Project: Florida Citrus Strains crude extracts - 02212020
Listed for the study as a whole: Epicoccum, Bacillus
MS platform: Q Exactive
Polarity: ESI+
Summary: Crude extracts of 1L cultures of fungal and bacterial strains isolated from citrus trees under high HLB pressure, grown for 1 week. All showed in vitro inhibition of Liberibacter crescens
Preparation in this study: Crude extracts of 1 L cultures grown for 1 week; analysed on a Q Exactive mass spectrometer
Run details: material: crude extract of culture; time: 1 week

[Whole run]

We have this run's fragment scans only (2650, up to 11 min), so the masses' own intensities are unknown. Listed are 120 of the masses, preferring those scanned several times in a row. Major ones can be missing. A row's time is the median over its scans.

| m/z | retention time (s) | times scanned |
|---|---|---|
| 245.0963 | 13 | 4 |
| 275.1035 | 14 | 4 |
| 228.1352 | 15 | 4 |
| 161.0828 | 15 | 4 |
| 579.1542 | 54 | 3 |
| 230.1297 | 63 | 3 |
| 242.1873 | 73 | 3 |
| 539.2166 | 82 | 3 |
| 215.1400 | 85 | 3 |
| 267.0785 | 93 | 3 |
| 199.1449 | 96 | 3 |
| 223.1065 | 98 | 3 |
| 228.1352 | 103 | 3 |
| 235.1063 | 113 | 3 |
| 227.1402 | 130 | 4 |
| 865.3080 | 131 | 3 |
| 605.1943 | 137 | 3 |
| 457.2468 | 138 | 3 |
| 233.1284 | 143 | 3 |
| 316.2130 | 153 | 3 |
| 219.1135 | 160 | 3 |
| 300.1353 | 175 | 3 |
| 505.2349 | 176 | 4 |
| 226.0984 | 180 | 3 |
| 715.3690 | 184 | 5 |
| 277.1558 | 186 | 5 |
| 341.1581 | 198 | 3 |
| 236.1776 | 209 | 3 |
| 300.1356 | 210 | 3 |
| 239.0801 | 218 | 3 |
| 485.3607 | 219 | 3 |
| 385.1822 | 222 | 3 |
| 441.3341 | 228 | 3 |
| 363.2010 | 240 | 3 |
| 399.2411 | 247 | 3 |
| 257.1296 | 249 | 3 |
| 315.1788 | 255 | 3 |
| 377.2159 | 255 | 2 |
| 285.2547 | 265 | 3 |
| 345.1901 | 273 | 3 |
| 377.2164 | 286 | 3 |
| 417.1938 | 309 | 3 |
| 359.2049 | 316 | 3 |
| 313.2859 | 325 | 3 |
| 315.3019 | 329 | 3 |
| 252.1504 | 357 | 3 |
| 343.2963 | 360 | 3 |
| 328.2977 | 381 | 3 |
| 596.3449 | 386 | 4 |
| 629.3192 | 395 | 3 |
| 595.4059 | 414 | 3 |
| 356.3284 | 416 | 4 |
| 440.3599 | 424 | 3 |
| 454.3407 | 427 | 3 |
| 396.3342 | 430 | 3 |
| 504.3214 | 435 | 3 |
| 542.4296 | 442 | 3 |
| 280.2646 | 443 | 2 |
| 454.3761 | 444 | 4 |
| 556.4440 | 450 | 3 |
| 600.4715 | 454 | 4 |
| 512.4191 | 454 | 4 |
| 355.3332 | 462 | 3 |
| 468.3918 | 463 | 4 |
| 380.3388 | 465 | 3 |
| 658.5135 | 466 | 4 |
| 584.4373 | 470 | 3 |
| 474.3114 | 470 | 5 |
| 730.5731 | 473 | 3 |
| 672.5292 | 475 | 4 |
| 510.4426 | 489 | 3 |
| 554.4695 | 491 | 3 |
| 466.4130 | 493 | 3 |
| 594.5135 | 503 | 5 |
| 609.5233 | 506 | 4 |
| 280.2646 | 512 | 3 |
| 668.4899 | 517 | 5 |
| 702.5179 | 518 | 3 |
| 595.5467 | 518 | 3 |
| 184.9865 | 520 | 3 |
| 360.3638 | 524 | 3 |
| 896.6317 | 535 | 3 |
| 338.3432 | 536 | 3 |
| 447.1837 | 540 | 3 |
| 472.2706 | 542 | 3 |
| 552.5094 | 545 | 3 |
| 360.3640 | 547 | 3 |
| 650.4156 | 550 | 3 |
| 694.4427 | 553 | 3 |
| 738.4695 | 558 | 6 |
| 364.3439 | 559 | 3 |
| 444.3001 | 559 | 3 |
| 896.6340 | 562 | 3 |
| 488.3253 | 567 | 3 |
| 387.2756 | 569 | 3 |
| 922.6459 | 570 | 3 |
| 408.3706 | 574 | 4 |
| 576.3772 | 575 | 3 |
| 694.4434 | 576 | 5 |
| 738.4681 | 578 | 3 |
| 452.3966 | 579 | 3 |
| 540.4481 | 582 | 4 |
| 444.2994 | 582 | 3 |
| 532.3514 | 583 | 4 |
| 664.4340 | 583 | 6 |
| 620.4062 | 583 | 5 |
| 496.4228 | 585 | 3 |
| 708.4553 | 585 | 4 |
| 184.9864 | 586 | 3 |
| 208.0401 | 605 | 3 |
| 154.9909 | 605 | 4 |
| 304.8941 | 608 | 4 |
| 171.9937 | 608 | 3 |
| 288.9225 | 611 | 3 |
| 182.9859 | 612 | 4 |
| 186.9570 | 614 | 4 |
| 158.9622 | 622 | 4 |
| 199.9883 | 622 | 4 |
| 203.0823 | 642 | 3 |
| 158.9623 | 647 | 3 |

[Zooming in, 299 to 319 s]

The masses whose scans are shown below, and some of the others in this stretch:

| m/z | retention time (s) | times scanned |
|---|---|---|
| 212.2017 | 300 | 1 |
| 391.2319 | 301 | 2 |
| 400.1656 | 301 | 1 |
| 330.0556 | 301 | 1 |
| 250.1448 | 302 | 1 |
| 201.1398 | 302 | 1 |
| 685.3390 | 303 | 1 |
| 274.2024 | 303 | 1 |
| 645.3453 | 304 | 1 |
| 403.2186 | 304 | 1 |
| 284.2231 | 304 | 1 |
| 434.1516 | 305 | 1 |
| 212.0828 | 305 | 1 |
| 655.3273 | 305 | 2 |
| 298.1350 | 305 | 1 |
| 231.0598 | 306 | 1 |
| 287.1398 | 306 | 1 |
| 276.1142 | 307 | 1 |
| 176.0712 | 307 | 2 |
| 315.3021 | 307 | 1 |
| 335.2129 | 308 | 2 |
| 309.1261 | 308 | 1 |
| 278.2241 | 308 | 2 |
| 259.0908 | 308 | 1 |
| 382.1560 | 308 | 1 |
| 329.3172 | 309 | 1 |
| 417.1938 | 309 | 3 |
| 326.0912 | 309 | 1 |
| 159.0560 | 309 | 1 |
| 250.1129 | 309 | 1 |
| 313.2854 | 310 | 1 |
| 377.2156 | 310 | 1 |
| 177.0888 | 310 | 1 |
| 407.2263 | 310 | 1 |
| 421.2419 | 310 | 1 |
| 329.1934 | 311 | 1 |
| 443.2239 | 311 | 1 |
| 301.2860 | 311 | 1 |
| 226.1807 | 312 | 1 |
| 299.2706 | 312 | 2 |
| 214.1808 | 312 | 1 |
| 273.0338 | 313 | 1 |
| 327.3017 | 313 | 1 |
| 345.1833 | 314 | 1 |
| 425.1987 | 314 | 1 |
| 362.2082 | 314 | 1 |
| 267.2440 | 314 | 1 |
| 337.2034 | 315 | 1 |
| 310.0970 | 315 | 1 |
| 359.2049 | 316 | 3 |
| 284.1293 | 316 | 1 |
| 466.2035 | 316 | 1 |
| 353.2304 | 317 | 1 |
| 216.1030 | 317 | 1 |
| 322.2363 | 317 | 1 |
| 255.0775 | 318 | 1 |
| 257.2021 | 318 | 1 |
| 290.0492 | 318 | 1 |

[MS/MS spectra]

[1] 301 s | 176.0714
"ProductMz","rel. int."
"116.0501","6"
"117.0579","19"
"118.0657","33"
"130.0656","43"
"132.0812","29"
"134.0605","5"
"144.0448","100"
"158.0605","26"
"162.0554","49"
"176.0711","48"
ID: Ion C10H10NO2+, likely [M+H]+ of C10H9NO2; structure open. (p = 0.96). Likely class: Indoles and derivatives.
Peaks: 116.0501 C8H6N+ (loss of C2H4O2); 117.0579 C8H7N+•; 118.0657 C8H8N+ (loss of C2H2O2); 130.0656 C9H8N+ (loss of CH2O2); 132.0812 C9H10N+ (loss of CO2); 134.0605 C8H8NO+ (loss of C2H2O); 144.0448 C9H6NO+ (loss of CH4O); 158.0605 C10H8NO+ (loss of H2O); 162.0554 C9H8NO2+ (loss of CH2); 176.0711 C10H10NO2+ (precursor)

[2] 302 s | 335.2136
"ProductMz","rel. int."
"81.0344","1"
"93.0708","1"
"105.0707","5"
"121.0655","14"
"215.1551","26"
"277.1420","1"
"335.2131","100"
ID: Ion C22H27N2O+, likely [M+H]+ of C22H26N2O; structure open. (p = 0.76).
Peaks: 81.0344 C5H5O+; 93.0708 C7H9+; 105.0707 C8H9+; 121.0655 C8H9O+; 215.1551 C14H19N2+; 335.2131 C22H27N2O+ (precursor)

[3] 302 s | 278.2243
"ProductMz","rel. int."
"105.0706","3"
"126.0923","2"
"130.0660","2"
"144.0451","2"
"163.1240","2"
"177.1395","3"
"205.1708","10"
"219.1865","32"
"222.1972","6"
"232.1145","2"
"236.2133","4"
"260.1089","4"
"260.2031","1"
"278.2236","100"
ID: Best ion formula, uncertain: C16H28N3O+. A better scan would help confirm this. (p = 0.68).
Peaks: 105.0706 C8H9+; 126.0923 C7H12NO+; 130.0660 C9H8N+; 144.0451 C9H6NO+; 163.1240 C10H15N2+; 177.1395 C11H17N2+; 205.1708 C13H21N2+ (loss of C3H7NO); 219.1865 C14H23N2+ (loss of C2H5NO); 222.1972 C13H24N3+ (loss of C3H4O); 236.2133 C14H26N3+ (loss of C2H2O); 278.2236 C16H28N3O+ (precursor)

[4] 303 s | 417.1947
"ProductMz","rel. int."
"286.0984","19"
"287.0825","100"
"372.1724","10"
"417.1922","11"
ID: Composition C24H25N4O3+; not identified further. (p = 0.96).
Peaks: 286.0984 C18H12N3O+; 287.0825 C18H11N2O2+; 372.1724 C23H22N3O2+ (loss of CH3NO); 417.1922 C24H25N4O3+ (precursor)

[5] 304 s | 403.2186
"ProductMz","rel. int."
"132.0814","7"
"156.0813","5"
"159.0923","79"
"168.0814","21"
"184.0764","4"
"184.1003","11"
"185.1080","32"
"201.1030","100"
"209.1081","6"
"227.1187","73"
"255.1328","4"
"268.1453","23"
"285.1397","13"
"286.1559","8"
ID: Fragments with one fitting formula: 159.0923 C10H11N2+, 156.0813 C11H10N+, 132.0814 C9H10N+.

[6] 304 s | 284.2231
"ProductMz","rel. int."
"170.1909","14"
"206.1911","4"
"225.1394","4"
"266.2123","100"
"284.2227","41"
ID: Composition C16H30NO3+; not identified further. (p = 0.98).
Peaks: 170.1909 C11H24N+; 206.1911 C14H24N+ (loss of C2H6O3); 266.2123 C16H28NO2+ (loss of H2O); 284.2227 C16H30NO3+ (precursor)

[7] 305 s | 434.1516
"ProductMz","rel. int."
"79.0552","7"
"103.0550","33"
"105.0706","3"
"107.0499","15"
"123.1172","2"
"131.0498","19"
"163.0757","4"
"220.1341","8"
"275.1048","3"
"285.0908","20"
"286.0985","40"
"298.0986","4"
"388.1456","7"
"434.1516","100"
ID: Tentative formulas, best first: C27H20N3O3+ 0.87. Top candidate: [M+H]+ of C27H19N3O3. If C27H20N3O3+: assigned ions: 388.1456 C26H18N3O+, 298.0986 C19H12N3O+, 286.0985 C18H12N3O+, 163.0757 C10H11O2+, 131.0498 C9H7O+, 107.0499 C7H7O+, 105.0706 C8H9+, 103.0550 C8H7+, 79.0552 C6H7+. Mass differences fit CH2O2 to 388.1456.

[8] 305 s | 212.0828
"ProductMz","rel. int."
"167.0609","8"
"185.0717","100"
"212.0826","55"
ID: Ion C12H10N3O+, likely [M+H]+ of C12H9N3O; structure open. (p = 1.00).
Structure candidates for C12H9N3O [M+H]+, most likely first: 0.18 9H-pyrido[3,4-b]indole-3-carboxamide, NC(=O)c1cc2c(cn1)[nH]c1ccccc12; 0.17 9H-Pyrido[3,4-b]indole-1-carboxamide, NC(=O)c1nccc2c1[nH]c1ccccc12; 0.65 other
Peaks: 167.0609 C11H7N2+ (loss of CH3NO); 185.0717 C11H9N2O+ (loss of HCN); 212.0826 C12H10N3O+ (precursor)

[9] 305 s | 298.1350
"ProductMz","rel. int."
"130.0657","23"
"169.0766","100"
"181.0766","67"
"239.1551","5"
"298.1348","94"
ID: Ion C20H16N3+, likely [M+H]+ of C20H15N3; structure open. (p = 0.95).
Structure candidates for C20H15N3 [M+H]+, most likely first: 0.40 1-(1H-indol-3-ylmethyl)-9H-pyrido[3,4-b]indole, c1ccc2c(Cc3nccc4c3[nH]c3ccccc34)c[nH]c2c1; 0.05 3-[5-(1H-indol-3-yl)-1H-pyrrol-2-yl]-1H-indole, c1ccc2c(-c3ccc(-c4c[nH]c5ccccc45)[nH]3)c[nH]c2c1; 0.04 4-(indol-1-ylmethyl)-3H-pyrrolo[2,3-c]quinoline, c1ccc2c(c1)ccn2Cc1nc2ccccc2c2cc[nH]c12; 0.04 2-[4-(1H-indol-2-yl)-1H-pyrrol-3-yl]-1H-indole, c1ccc2[nH]c(-c3c[nH]cc3-c3cc4ccccc4[nH]3)cc2c1; 0.47 other
Peaks: 130.0657 C9H8N+; 169.0766 C11H9N2+; 181.0766 C12H9N2+; 298.1348 C20H16N3+ (precursor)

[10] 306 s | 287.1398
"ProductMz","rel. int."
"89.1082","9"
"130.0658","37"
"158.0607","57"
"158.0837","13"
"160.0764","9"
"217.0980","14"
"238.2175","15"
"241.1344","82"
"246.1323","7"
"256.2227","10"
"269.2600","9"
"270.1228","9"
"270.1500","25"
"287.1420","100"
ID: Ion C16H19N2O3+, likely [M+H]+ of C16H18N2O3; structure open. (p = 0.84). Likely class: Carboxylic acids and derivatives.
Peaks: 89.1082 C4H13N2+; 130.0658 C9H8N+; 158.0607 C10H8NO+; 160.0764 C10H10NO+; 217.0980 C12H13N2O2+ (loss of C4H6O); 241.1344 C15H17N2O+ (loss of CH2O2); 287.1420 C16H19N2O3+ (precursor)

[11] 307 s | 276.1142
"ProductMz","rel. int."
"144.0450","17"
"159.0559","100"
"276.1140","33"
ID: Ion C17H14N3O+, likely [M+H]+ of C17H13N3O; structure open. (p = 0.92).
Peaks: 144.0450 C9H6NO+; 159.0559 C9H7N2O+; 276.1140 C17H14N3O+ (precursor)

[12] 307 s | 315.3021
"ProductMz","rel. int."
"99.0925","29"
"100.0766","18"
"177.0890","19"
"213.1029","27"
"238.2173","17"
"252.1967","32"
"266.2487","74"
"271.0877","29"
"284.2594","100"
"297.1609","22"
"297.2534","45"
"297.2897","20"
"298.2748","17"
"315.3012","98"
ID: Best ion formula, uncertain: C18H39N2O2+. (p = 0.84).
Peaks: 99.0925 C5H11N2+; 100.0766 C5H10NO+; 238.2173 C15H28NO+; 266.2487 C17H32NO+; 284.2594 C17H34NO2+ (loss of CH5N); 298.2748 C18H36NO2+ (loss of NH3); 315.3012 C18H39N2O2+ (precursor)

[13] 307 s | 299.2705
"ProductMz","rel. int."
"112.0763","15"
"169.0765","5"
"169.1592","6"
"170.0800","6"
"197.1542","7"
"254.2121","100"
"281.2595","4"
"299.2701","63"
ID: Composition C17H35N2O2+; not identified further. (p = 0.98).
Peaks: 112.0763 C6H10NO+; 169.1592 C11H21O+; 197.1542 C12H21O2+; 254.2121 C15H28NO2+ (loss of C2H7N); 281.2595 C17H33N2O+ (loss of H2O); 299.2701 C17H35N2O2+ (precursor)

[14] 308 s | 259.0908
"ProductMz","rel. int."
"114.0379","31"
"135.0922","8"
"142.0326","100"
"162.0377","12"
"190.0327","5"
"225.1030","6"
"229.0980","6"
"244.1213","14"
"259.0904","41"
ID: Composition C14H15N2OS+; not identified further. (p = 0.97).
Structure candidates for C14H16N2O2S [M+H-H2O]+, most likely first: 0.12 CC1(C)SC(c2c[nH]c3ccccc23)NC1C(=O)O; 0.88 other
Peaks: 114.0379 C5H8NS+; 135.0922 C8H11N2+; 142.0326 C6H8NOS+; 162.0377 C9H8NS+ (loss of C5H7NO); 190.0327 C10H8NOS+ (loss of C4H7N); 225.1030 C14H13N2O+ (loss of H2S); 259.0904 C14H15N2OS+ (precursor)

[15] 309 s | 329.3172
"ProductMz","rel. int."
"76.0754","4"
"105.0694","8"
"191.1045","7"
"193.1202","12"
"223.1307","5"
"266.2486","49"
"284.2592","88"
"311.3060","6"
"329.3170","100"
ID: Ion C19H41N2O2+, likely [M+H]+ of C19H40N2O2; structure open. (p = 0.82). Likely class: Fatty Acyls.
Peaks: 76.0754 C3H10NO+; 266.2486 C17H32NO+; 284.2592 C17H34NO2+ (loss of C2H7N); 329.3170 C19H41N2O2+ (precursor)

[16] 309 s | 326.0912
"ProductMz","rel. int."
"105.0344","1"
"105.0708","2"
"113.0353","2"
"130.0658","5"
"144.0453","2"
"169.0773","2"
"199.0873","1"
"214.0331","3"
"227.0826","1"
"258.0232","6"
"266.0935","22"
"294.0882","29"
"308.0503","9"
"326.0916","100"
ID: Fragments with one fitting formula: 130.0658 C9H8N+, 113.0353 C4H5N2O2+, 105.0708 C8H9+.

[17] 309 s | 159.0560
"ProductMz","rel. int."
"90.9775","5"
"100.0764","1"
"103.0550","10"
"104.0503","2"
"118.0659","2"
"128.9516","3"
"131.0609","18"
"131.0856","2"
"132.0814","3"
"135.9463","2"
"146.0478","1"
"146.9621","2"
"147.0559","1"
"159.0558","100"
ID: Ion C9H7N2O+, likely [M+H]+ of C9H6N2O; structure open. (p = 0.81).
Peaks: 103.0550 C8H7+ (loss of CN2O); 104.0503 C7H6N+ (loss of C2HNO); 131.0609 C8H7N2+ (loss of CO); 159.0558 C9H7N2O+ (precursor)

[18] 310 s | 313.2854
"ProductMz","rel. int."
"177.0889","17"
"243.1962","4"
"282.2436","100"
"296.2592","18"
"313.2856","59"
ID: Ion C18H37N2O2+, likely [M+H]+ of C18H36N2O2; structure open. (p = 0.94).
Peaks: 282.2436 C17H32NO2+ (loss of CH5N); 296.2592 C18H34NO2+ (loss of NH3); 313.2856 C18H37N2O2+ (precursor)

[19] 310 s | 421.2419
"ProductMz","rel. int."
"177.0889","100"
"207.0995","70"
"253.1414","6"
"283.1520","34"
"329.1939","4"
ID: [M+H]+ of C16H32N6O7, probably COCOCN(COC)c1nc(N(COC)COC)nc(N(COC)COC)n1. (p = 0.76). Likely class: Organonitrogen compounds.
Structure candidates for C16H32N6O7 [M+H]+, most likely first: 0.76 COCOCN(COC)c1nc(N(COC)COC)nc(N(COC)COC)n1; 0.24 other
Peaks: 253.1414 C9H21N2O6+; 283.1520 C10H23N2O7+; 329.1939 C13H25N6O4+ (loss of C3H8O3)

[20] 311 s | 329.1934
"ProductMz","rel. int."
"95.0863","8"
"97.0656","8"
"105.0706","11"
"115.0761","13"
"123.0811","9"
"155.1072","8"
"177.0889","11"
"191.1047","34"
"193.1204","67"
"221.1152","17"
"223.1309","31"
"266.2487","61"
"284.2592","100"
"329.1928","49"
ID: Fragments with one fitting formula: 123.0811 C8H11O+, 115.0761 C6H11O2+, 105.0706 C8H9+, 97.0656 C6H9O+, 95.0863 C7H11+.

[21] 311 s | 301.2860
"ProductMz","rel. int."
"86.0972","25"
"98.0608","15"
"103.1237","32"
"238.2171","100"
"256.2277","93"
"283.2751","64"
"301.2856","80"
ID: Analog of 3-hydroxydecanoyl cadaverine (CCCCCCCC(O)CC(=O)NCCCCCN); mass difference +28.0313, +C2H4. Likely C17H36N2O2, observed as [M+H]+. The scaffold is a hypothesis.
Peaks: 86.0972 C5H12N+; 103.1237 C5H15N2+; 238.2171 C15H28NO+; 256.2277 C15H30NO2+ (loss of C2H7N); 283.2751 C17H35N2O+ (loss of H2O); 301.2856 C17H37N2O2+ (precursor)

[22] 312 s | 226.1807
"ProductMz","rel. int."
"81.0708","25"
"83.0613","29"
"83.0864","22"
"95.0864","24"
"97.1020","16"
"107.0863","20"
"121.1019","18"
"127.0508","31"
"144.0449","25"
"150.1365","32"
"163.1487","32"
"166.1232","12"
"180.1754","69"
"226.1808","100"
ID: Composition C13H24NO2+; not identified further. (p = 0.99).
Peaks: 81.0708 C6H9+; 83.0864 C6H11+; 95.0864 C7H11+; 97.1020 C7H13+; 107.0863 C8H11+; 121.1019 C9H13+; 163.1487 C12H19+ (loss of CH5NO2); 166.1232 C10H16NO+ (loss of C3H8O); 180.1754 C12H22N+ (loss of CH2O2); 226.1808 C13H24NO2+ (precursor)

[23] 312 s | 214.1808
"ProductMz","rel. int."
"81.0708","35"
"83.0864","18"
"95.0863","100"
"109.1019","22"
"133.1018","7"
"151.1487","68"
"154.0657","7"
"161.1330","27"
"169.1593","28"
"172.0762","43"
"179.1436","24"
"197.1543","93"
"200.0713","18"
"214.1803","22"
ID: Composition C12H24NO2+; not identified further. (p = 0.99).
Peaks: 81.0708 C6H9+; 83.0864 C6H11+; 95.0863 C7H11+; 109.1019 C8H13+; 133.1018 C10H13+; 151.1487 C11H19+ (loss of CH5NO2); 161.1330 C12H17+ (loss of 2 H2O + NH3); 169.1593 C11H21O+ (loss of CH3NO); 179.1436 C12H19O+ (loss of H2O + NH3); 197.1543 C12H21O2+ (loss of NH3); 214.1803 C12H24NO2+ (precursor)

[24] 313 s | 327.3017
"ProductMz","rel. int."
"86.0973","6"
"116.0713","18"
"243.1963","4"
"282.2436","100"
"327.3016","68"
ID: Composition C19H39N2O2+; not identified further. (p = 1.00). Likely class: Fatty Acyls.
Peaks: 86.0973 C5H12N+; 116.0713 C5H10NO2+; 282.2436 C17H32NO2+ (loss of C2H7N); 327.3016 C19H39N2O2+ (precursor)

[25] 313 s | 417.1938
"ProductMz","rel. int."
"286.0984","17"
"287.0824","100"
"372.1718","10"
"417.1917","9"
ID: Composition C24H25N4O3+; not identified further. (p = 0.96).
Peaks: 286.0984 C18H12N3O+; 287.0824 C18H11N2O2+; 372.1718 C23H22N3O2+ (loss of CH3NO); 417.1917 C24H25N4O3+ (precursor)

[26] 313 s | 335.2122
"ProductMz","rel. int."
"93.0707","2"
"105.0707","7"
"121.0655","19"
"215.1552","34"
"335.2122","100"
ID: Ion C22H27N2O+, likely [M+H]+ of C22H26N2O; structure open. (p = 0.76).
Peaks: 93.0707 C7H9+; 105.0707 C8H9+; 121.0655 C8H9O+; 215.1552 C14H19N2+; 335.2122 C22H27N2O+ (precursor)

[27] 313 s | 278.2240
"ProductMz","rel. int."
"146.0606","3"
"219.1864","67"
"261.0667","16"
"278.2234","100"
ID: Best ion formula, uncertain: C16H28N3O+. (p = 0.80).
Peaks: 146.0606 C9H8NO+; 219.1864 C14H23N2+ (loss of C2H5NO); 278.2234 C16H28N3O+ (precursor)

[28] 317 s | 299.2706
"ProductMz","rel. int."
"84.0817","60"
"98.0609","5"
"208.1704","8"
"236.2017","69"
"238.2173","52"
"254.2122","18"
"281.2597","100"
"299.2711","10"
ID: Composition C17H35N2O2+; not identified further. (p = 0.95).
Peaks: 84.0817 C5H10N+; 98.0609 C5H8NO+; 236.2017 C15H26NO+; 238.2173 C15H28NO+ (loss of C2H7NO); 254.2122 C15H28NO2+ (loss of C2H7N); 281.2597 C17H33N2O+ (loss of H2O); 299.2711 C17H35N2O2+ (precursor)

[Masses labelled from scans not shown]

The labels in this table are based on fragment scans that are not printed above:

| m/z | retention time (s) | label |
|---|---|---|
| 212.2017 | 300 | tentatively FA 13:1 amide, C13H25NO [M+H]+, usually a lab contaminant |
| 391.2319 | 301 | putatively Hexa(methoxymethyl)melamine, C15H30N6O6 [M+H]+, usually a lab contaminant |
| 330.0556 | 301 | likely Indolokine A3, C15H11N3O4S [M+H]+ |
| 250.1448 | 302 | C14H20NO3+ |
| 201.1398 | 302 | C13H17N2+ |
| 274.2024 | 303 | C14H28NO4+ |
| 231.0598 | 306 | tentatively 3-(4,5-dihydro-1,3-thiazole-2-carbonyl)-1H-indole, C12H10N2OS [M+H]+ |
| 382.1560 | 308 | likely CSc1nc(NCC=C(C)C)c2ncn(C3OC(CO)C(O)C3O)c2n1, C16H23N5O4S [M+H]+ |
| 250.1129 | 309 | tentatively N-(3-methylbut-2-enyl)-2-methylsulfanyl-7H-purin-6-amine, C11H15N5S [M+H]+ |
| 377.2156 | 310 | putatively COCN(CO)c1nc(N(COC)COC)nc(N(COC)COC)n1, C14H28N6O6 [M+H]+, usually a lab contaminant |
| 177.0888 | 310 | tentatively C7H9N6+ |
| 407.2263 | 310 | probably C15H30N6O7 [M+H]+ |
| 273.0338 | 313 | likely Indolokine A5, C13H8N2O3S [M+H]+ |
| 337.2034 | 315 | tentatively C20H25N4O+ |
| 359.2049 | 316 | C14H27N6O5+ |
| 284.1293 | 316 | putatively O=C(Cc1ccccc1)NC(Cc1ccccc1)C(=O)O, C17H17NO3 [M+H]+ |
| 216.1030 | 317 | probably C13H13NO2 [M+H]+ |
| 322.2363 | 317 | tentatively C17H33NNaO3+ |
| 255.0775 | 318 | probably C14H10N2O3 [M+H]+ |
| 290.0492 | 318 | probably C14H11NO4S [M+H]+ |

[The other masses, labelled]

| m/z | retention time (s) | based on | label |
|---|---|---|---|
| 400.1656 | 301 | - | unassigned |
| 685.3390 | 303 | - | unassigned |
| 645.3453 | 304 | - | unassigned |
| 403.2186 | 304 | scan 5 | unassigned |
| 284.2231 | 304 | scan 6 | C16H30NO3+ |
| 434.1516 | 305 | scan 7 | unassigned |
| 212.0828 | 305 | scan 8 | probably C12H9N3O [M+H]+ |
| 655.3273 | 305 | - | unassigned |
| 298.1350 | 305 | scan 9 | probably C20H15N3 [M+H]+ |
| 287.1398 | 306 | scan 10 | probably C16H18N2O3 [M+H]+ |
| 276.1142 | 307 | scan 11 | probably C17H13N3O [M+H]+ |
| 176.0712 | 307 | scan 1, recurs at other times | probably C10H9NO2 [M+H]+ (perhaps background, or a peak's tail) |
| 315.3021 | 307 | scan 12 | tentatively C18H39N2O2+ |
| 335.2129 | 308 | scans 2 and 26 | probably C22H26N2O [M+H]+ |
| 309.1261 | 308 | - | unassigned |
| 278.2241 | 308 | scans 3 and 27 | tentatively C16H28N3O+ |
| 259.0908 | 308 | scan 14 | C14H15N2OS+ |
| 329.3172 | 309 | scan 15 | probably C19H40N2O2 [M+H]+ |
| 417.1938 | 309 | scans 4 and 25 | C24H25N4O3+ |
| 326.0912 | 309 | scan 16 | unassigned |
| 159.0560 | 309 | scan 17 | probably C9H6N2O [M+H]+ |
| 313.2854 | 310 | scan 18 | probably C18H36N2O2 [M+H]+ |
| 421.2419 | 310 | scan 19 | likely COCOCN(COC)c1nc(N(COC)COC)nc(N(COC)COC)n1, C16H32N6O7 [M+H]+, usually a lab contaminant |
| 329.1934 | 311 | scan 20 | unassigned |
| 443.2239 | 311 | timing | probably [M+Na]+ of the molecule that gives 421.2419 (likely COCOCN(COC)c1nc(N(COC)COC)nc(N(COC)COC)n1), usually a lab contaminant |
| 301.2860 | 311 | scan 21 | probably C17H36N2O2 [M+H]+ |
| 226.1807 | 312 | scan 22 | C13H24NO2+ |
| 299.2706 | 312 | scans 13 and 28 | C17H35N2O2+ |
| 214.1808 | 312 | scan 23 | C12H24NO2+ |
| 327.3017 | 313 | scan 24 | C19H39N2O2+ |
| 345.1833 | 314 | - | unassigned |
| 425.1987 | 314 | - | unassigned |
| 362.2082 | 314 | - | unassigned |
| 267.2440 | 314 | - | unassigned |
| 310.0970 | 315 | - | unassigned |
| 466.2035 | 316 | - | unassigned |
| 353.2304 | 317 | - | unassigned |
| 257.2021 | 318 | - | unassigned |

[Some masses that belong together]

- At 310 s, 2 masses probably come from one molecule, likely COCOCN(COC)c1nc(N(COC)COC)nc(N(COC)COC)n1 (C16H32N6O7), usually a lab contaminant: 421.2419 [M+H]+ and 443.2239 [M+Na]+.